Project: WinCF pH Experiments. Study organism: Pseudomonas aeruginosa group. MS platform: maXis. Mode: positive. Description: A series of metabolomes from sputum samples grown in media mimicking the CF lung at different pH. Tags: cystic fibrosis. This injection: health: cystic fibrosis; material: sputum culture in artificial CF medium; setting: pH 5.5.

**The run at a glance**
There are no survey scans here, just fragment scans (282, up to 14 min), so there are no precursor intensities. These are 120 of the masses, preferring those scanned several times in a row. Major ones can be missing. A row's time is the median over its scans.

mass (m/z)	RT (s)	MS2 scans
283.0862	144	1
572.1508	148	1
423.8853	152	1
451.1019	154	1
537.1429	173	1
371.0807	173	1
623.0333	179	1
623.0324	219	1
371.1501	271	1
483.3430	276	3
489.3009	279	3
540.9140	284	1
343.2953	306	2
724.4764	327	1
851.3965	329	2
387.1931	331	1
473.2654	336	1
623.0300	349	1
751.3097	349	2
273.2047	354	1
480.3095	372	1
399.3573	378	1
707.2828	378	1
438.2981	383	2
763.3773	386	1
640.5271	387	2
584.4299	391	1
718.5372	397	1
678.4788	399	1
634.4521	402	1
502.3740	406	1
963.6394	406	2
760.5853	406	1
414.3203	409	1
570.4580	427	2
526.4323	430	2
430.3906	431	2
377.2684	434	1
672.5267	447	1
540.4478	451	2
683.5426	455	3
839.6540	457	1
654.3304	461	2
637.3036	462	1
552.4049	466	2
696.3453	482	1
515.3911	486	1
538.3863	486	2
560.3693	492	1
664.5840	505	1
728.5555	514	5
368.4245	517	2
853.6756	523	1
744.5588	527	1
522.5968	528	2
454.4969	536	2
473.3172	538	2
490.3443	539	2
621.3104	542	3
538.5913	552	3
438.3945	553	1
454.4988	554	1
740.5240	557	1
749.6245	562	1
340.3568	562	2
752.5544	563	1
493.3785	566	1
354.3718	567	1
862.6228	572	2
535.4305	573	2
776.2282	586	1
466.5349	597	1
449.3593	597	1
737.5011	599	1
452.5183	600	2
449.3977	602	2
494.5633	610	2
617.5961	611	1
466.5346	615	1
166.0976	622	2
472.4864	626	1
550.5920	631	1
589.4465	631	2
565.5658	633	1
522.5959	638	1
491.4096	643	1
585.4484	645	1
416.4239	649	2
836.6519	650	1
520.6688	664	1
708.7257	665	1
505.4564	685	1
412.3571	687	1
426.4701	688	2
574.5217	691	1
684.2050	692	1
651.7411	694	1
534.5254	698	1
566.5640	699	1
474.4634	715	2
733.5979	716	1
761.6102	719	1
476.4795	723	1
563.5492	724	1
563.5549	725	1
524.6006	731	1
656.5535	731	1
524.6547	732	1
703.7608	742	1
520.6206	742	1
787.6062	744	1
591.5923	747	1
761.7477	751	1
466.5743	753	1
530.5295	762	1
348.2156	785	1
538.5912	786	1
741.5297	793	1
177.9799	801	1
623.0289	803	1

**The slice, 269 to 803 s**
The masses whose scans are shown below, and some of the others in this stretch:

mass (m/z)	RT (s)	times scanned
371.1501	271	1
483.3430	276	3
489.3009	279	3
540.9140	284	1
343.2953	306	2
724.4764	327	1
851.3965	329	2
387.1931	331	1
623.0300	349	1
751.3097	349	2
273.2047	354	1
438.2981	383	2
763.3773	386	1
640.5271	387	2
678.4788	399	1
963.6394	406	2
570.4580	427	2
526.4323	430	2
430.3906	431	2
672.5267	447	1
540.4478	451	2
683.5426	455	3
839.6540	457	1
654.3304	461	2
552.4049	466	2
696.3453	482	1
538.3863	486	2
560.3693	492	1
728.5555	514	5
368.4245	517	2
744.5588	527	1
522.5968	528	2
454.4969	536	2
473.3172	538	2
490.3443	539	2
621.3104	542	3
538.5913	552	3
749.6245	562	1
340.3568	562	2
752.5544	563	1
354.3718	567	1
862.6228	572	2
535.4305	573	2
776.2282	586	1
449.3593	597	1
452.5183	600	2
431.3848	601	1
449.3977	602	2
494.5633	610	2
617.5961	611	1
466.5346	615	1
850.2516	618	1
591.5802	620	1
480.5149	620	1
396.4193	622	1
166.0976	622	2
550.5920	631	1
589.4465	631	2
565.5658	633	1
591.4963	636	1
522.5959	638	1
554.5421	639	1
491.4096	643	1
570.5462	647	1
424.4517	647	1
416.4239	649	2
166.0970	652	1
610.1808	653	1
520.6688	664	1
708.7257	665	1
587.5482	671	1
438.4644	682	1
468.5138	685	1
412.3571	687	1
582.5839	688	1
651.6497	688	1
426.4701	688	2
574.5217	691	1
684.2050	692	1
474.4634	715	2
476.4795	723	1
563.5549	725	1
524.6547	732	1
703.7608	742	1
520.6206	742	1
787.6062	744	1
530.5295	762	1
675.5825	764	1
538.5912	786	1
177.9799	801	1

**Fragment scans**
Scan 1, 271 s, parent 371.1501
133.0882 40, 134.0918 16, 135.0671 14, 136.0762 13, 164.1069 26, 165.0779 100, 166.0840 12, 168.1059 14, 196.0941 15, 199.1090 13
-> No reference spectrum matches. Formula: undetermined. Low-mass fragments fit 136.0762 C8H10NO+.

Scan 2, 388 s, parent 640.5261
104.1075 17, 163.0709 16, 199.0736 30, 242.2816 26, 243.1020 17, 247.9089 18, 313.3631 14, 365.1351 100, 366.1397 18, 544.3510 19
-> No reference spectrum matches. Formula: undetermined. Low-mass fragments fit 104.1075 C5H14NO+. Possible markers: 104.1075 (choline).

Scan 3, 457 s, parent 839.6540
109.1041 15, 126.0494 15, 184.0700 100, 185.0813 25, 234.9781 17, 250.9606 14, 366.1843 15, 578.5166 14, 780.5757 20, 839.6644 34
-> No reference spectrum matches. Formula: undetermined. Precursor loses C3H9N to 780.5757.

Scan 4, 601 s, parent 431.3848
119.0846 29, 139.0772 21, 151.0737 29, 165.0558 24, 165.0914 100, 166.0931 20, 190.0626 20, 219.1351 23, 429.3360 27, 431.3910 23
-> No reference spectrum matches. Formula: undetermined. Low-mass fragments fit 119.0846 C9H11+.

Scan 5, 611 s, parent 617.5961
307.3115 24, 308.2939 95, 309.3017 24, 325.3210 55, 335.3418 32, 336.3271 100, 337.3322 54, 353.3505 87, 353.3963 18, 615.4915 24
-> C40H77N2O2+; most likely C40H76N2O2 as [M+H]+. No structure assigned. Class: Fatty Acyls.
Ranked candidates for C40H76N2O2 [M+H]+:
N-[4-[[(E)-octadec-9-enoyl]amino]butyl]octadec-9-enamide, CCCCCCCCC=CCCCCCCCC(=O)NCCCCNC(=O)CCCCCCCC=CCCCCCCCC: 29%
CCCCCCCCC=CCCCCCCCC(=O)NCC(C)CNC(=O)CCCCCCCC=CCCCCCCCC: 6%
CCCCCCCCC=CCCCCCCCC(=O)NCCN(CC)C(=O)CCCCCCCC=CCCCCCCCC: 5%
none of these: 60%
Peak formulas, by exact mass:
307.3115: C20H39N2+
308.2939: C20H38NO+
325.3210: C20H41N2O+
335.3418: C22H43N2+
336.3271: C22H42NO+
353.3505: C22H45N2O+

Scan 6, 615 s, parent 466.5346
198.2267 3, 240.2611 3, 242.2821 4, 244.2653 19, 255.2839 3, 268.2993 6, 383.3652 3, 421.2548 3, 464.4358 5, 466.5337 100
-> Ion formula probably C32H68N+.

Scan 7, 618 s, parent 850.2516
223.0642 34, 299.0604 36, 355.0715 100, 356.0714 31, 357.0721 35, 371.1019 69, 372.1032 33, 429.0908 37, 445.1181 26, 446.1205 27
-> Likely siloxane background ion.

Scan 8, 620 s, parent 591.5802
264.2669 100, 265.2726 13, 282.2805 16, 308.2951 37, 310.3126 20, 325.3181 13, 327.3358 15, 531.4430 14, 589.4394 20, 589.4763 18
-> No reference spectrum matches. Tentative formulas, best first: C38H75N2O2+ 0.26.

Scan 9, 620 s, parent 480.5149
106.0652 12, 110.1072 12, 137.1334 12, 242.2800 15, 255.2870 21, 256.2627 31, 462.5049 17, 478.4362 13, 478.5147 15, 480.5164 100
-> Ion formula probably C32H66NO+.

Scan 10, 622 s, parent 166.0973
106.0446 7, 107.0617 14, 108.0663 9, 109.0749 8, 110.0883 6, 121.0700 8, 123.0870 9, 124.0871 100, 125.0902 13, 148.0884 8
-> C8H12N3O+; most likely C8H11N3O as [M+H]+. No structure assigned. A better scan would help confirm this.
Peak formulas, by exact mass:
109.0749: C6H9N2+ loss of C2H3NO
124.0871: C6H10N3+ loss of C2H2O

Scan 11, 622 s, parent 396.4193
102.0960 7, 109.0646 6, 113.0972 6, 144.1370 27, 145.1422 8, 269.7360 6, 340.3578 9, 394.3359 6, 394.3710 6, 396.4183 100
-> Ion formula probably C26H54NO+. A better scan would help confirm this.

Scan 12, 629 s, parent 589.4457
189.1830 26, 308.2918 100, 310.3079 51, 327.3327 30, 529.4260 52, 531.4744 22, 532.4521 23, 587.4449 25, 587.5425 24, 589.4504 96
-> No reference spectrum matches. Formula: undetermined. Precursor loses C2H4O2 to 529.4260.

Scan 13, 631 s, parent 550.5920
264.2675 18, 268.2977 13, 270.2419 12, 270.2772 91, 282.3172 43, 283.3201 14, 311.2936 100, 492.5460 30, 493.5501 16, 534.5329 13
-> Ion formula probably C37H76NO+. Much of the strong signal is not assigned to this ion.

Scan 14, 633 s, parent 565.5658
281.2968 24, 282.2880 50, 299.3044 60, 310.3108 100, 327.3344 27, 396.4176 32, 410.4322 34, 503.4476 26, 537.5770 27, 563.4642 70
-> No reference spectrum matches. Formula: undetermined.

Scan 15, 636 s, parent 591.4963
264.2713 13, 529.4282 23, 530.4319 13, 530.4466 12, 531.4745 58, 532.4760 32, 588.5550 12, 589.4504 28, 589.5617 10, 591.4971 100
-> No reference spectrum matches. Formula: undetermined. Precursor loses C2H4O2 to 531.4745.

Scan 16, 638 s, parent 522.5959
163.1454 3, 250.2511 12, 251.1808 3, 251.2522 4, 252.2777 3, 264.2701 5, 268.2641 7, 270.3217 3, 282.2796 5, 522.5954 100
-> Ion formula probably C36H76N+.

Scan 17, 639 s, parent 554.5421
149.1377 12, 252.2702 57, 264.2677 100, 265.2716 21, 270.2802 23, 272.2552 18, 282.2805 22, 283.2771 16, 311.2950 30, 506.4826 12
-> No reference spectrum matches. Formula: undetermined.

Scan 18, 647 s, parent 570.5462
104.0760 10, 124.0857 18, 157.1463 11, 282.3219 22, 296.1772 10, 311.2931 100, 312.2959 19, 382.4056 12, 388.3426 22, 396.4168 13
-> Ion formula probably C35H72NO4+.
Peak formulas, by exact mass:
311.2931: C20H39O2+
382.4056: C25H52NO+ loss of C10H20O3
388.3426: C22H46NO4+ loss of C13H26

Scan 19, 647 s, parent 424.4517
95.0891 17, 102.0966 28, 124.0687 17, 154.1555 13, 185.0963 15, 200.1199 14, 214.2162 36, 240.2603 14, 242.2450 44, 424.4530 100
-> Ion formula probably C28H58NO+. Much of the strong signal is not assigned to this ion.

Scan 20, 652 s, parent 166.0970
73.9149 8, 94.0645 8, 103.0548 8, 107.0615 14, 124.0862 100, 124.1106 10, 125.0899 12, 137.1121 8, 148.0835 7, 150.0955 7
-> C8H12N3O+; most likely C8H11N3O as [M+H]+. No structure assigned. A better scan would help confirm this.
Ranked candidates for C8H11N3O [M+H]+:
N-(4,6-dimethylpyrimidin-2-yl)acetamide, CC(=O)Nc1nc(C)cc(C)n1: 15%
none of these: 85%
Peak formulas, by exact mass:
94.0645: C6H8N+ loss of C2H4N2O
124.0862: C6H10N3+ loss of C2H2O

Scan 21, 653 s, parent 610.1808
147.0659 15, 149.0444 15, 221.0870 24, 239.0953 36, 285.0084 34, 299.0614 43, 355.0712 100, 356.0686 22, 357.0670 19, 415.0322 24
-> Likely siloxane background ion. A better scan would help confirm this.

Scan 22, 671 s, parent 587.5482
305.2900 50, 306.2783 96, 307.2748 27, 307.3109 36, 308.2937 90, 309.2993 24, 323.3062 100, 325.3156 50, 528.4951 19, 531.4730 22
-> C38H71N2O2+; most likely C38H70N2O2 as [M+H]+. No structure assigned.

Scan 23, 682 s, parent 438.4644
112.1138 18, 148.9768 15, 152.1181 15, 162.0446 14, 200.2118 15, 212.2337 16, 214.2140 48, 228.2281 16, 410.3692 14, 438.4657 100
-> Ion formula probably C29H60NO+. A better scan would help confirm this. Much of the strong signal is not assigned to this ion.

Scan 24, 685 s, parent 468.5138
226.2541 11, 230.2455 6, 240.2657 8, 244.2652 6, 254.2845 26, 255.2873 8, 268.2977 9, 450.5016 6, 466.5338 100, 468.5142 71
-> Ion formula probably C31H66NO+. A better scan would help confirm this.

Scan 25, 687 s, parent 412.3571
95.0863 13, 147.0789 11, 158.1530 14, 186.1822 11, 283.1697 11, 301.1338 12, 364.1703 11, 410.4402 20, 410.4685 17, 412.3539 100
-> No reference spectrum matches. Formula: undetermined. Low-mass fragments fit 95.0863 C7H11+.

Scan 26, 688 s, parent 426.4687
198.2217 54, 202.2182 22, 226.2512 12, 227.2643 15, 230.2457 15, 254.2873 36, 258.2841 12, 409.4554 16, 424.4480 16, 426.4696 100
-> Ion formula probably C28H60NO+. A better scan would help confirm this.

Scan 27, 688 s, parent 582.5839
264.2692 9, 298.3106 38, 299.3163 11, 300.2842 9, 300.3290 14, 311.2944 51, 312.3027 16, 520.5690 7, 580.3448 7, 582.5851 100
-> Ion formula probably C37H76NO3+. A better scan would help confirm this.
Peak formulas, by exact mass:
264.2692: C18H34N+
298.3106: C19H40NO+
311.2944: C20H39O2+
582.5851: C37H76NO3+ (precursor)

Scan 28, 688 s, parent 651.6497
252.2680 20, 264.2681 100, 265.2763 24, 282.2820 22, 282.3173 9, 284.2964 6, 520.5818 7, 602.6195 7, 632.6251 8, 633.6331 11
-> A weak lead: Cer 42:1;O2, C42H83NO3, [M+H]+. The selected precursor is its M+1 isotope peak.

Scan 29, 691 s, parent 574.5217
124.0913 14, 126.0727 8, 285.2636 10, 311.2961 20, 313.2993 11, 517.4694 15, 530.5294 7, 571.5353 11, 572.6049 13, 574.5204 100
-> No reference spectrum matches. Formula: undetermined. Precursor loses CO2 to 530.5294.

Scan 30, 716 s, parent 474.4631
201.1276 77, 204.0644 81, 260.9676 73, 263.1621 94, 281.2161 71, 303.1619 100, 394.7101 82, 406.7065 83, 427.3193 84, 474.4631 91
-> Ion formula probably C30H61NNaO+. This ion alone may not settle the call. Much of the strong signal is not assigned to this ion.

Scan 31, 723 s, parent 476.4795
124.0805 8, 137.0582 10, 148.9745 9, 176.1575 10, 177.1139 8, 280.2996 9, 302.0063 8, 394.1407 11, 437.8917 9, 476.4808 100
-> The ion is C30H63NNaO+. This ion alone may not settle the call.

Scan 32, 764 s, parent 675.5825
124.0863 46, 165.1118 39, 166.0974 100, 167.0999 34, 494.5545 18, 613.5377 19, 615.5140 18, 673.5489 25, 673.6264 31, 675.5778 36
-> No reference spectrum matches. Formula: undetermined. Low-mass fragments fit 124.0863 C6H10N3+.

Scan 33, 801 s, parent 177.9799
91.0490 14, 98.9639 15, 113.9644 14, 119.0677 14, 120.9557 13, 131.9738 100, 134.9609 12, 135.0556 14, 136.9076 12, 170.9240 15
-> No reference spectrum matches. Tentative formulas, best first: C4H4NO5S+ 0.13. Precursor loses CH2O2 to 131.9738, CH2O2 + H2O to 113.9644.

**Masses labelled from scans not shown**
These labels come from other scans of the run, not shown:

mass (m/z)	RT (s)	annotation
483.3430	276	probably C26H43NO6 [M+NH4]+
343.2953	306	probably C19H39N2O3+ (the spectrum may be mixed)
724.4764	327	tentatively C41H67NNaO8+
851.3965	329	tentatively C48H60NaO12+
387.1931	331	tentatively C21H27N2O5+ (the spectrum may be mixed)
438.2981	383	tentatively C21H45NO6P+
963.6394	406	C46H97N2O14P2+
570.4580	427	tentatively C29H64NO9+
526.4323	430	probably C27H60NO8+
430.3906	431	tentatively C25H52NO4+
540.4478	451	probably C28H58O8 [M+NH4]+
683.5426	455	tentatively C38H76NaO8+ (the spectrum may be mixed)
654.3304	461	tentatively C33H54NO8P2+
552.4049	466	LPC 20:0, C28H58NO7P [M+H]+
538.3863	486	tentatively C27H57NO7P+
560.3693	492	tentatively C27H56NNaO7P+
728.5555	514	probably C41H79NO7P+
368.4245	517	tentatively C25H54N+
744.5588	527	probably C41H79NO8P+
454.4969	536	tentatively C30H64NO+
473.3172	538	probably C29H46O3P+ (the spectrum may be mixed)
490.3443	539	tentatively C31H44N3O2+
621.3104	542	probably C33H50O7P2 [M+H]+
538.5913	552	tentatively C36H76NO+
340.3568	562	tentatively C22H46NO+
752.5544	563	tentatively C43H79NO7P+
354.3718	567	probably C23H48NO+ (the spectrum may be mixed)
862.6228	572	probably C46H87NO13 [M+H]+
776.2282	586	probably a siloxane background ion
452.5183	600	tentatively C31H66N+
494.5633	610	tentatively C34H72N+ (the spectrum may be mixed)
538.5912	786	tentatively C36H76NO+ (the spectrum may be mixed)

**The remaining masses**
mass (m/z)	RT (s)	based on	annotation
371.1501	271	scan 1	unknown
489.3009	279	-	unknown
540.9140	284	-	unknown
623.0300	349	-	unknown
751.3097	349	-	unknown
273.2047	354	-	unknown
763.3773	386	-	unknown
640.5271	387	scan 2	unknown
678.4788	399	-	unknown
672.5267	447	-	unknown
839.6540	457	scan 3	unknown
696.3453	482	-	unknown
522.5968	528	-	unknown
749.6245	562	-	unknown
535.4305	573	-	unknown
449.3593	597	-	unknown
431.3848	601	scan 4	unknown
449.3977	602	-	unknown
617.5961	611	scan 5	probably C40H76N2O2 [M+H]+
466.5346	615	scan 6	tentatively C32H68N+
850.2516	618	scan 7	probably a siloxane background ion
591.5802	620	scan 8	unknown
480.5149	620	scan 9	tentatively C32H66NO+
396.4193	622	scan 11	tentatively C26H54NO+
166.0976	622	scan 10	probably C8H11N3O [M+H]+
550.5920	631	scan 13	tentatively C37H76NO+ (the spectrum may be mixed)
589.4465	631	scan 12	unknown
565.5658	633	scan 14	unknown
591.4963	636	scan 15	unknown
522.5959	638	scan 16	tentatively C36H76N+
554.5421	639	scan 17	unknown
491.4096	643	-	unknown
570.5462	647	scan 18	tentatively C35H72NO4+
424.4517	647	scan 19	tentatively C28H58NO+ (the spectrum may be mixed)
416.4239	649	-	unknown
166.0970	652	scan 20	probably C8H11N3O [M+H]+
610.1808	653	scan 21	probably a siloxane background ion
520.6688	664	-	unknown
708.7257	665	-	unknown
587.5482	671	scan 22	probably C38H70N2O2 [M+H]+
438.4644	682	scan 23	tentatively C29H60NO+ (the spectrum may be mixed)
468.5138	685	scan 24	tentatively C31H66NO+
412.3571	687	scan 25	unknown
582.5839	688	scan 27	tentatively C37H76NO3+
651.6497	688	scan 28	perhaps an isotope peak of C42H84NO3+
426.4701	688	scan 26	tentatively C28H60NO+
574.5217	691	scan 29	unknown
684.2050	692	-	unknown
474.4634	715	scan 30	tentatively C30H61NNaO+ (the spectrum may be mixed)
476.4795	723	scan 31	probably C30H63NNaO+
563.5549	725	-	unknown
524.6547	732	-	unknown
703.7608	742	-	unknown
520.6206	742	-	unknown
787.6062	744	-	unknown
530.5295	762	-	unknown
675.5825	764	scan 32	unknown
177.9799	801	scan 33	unknown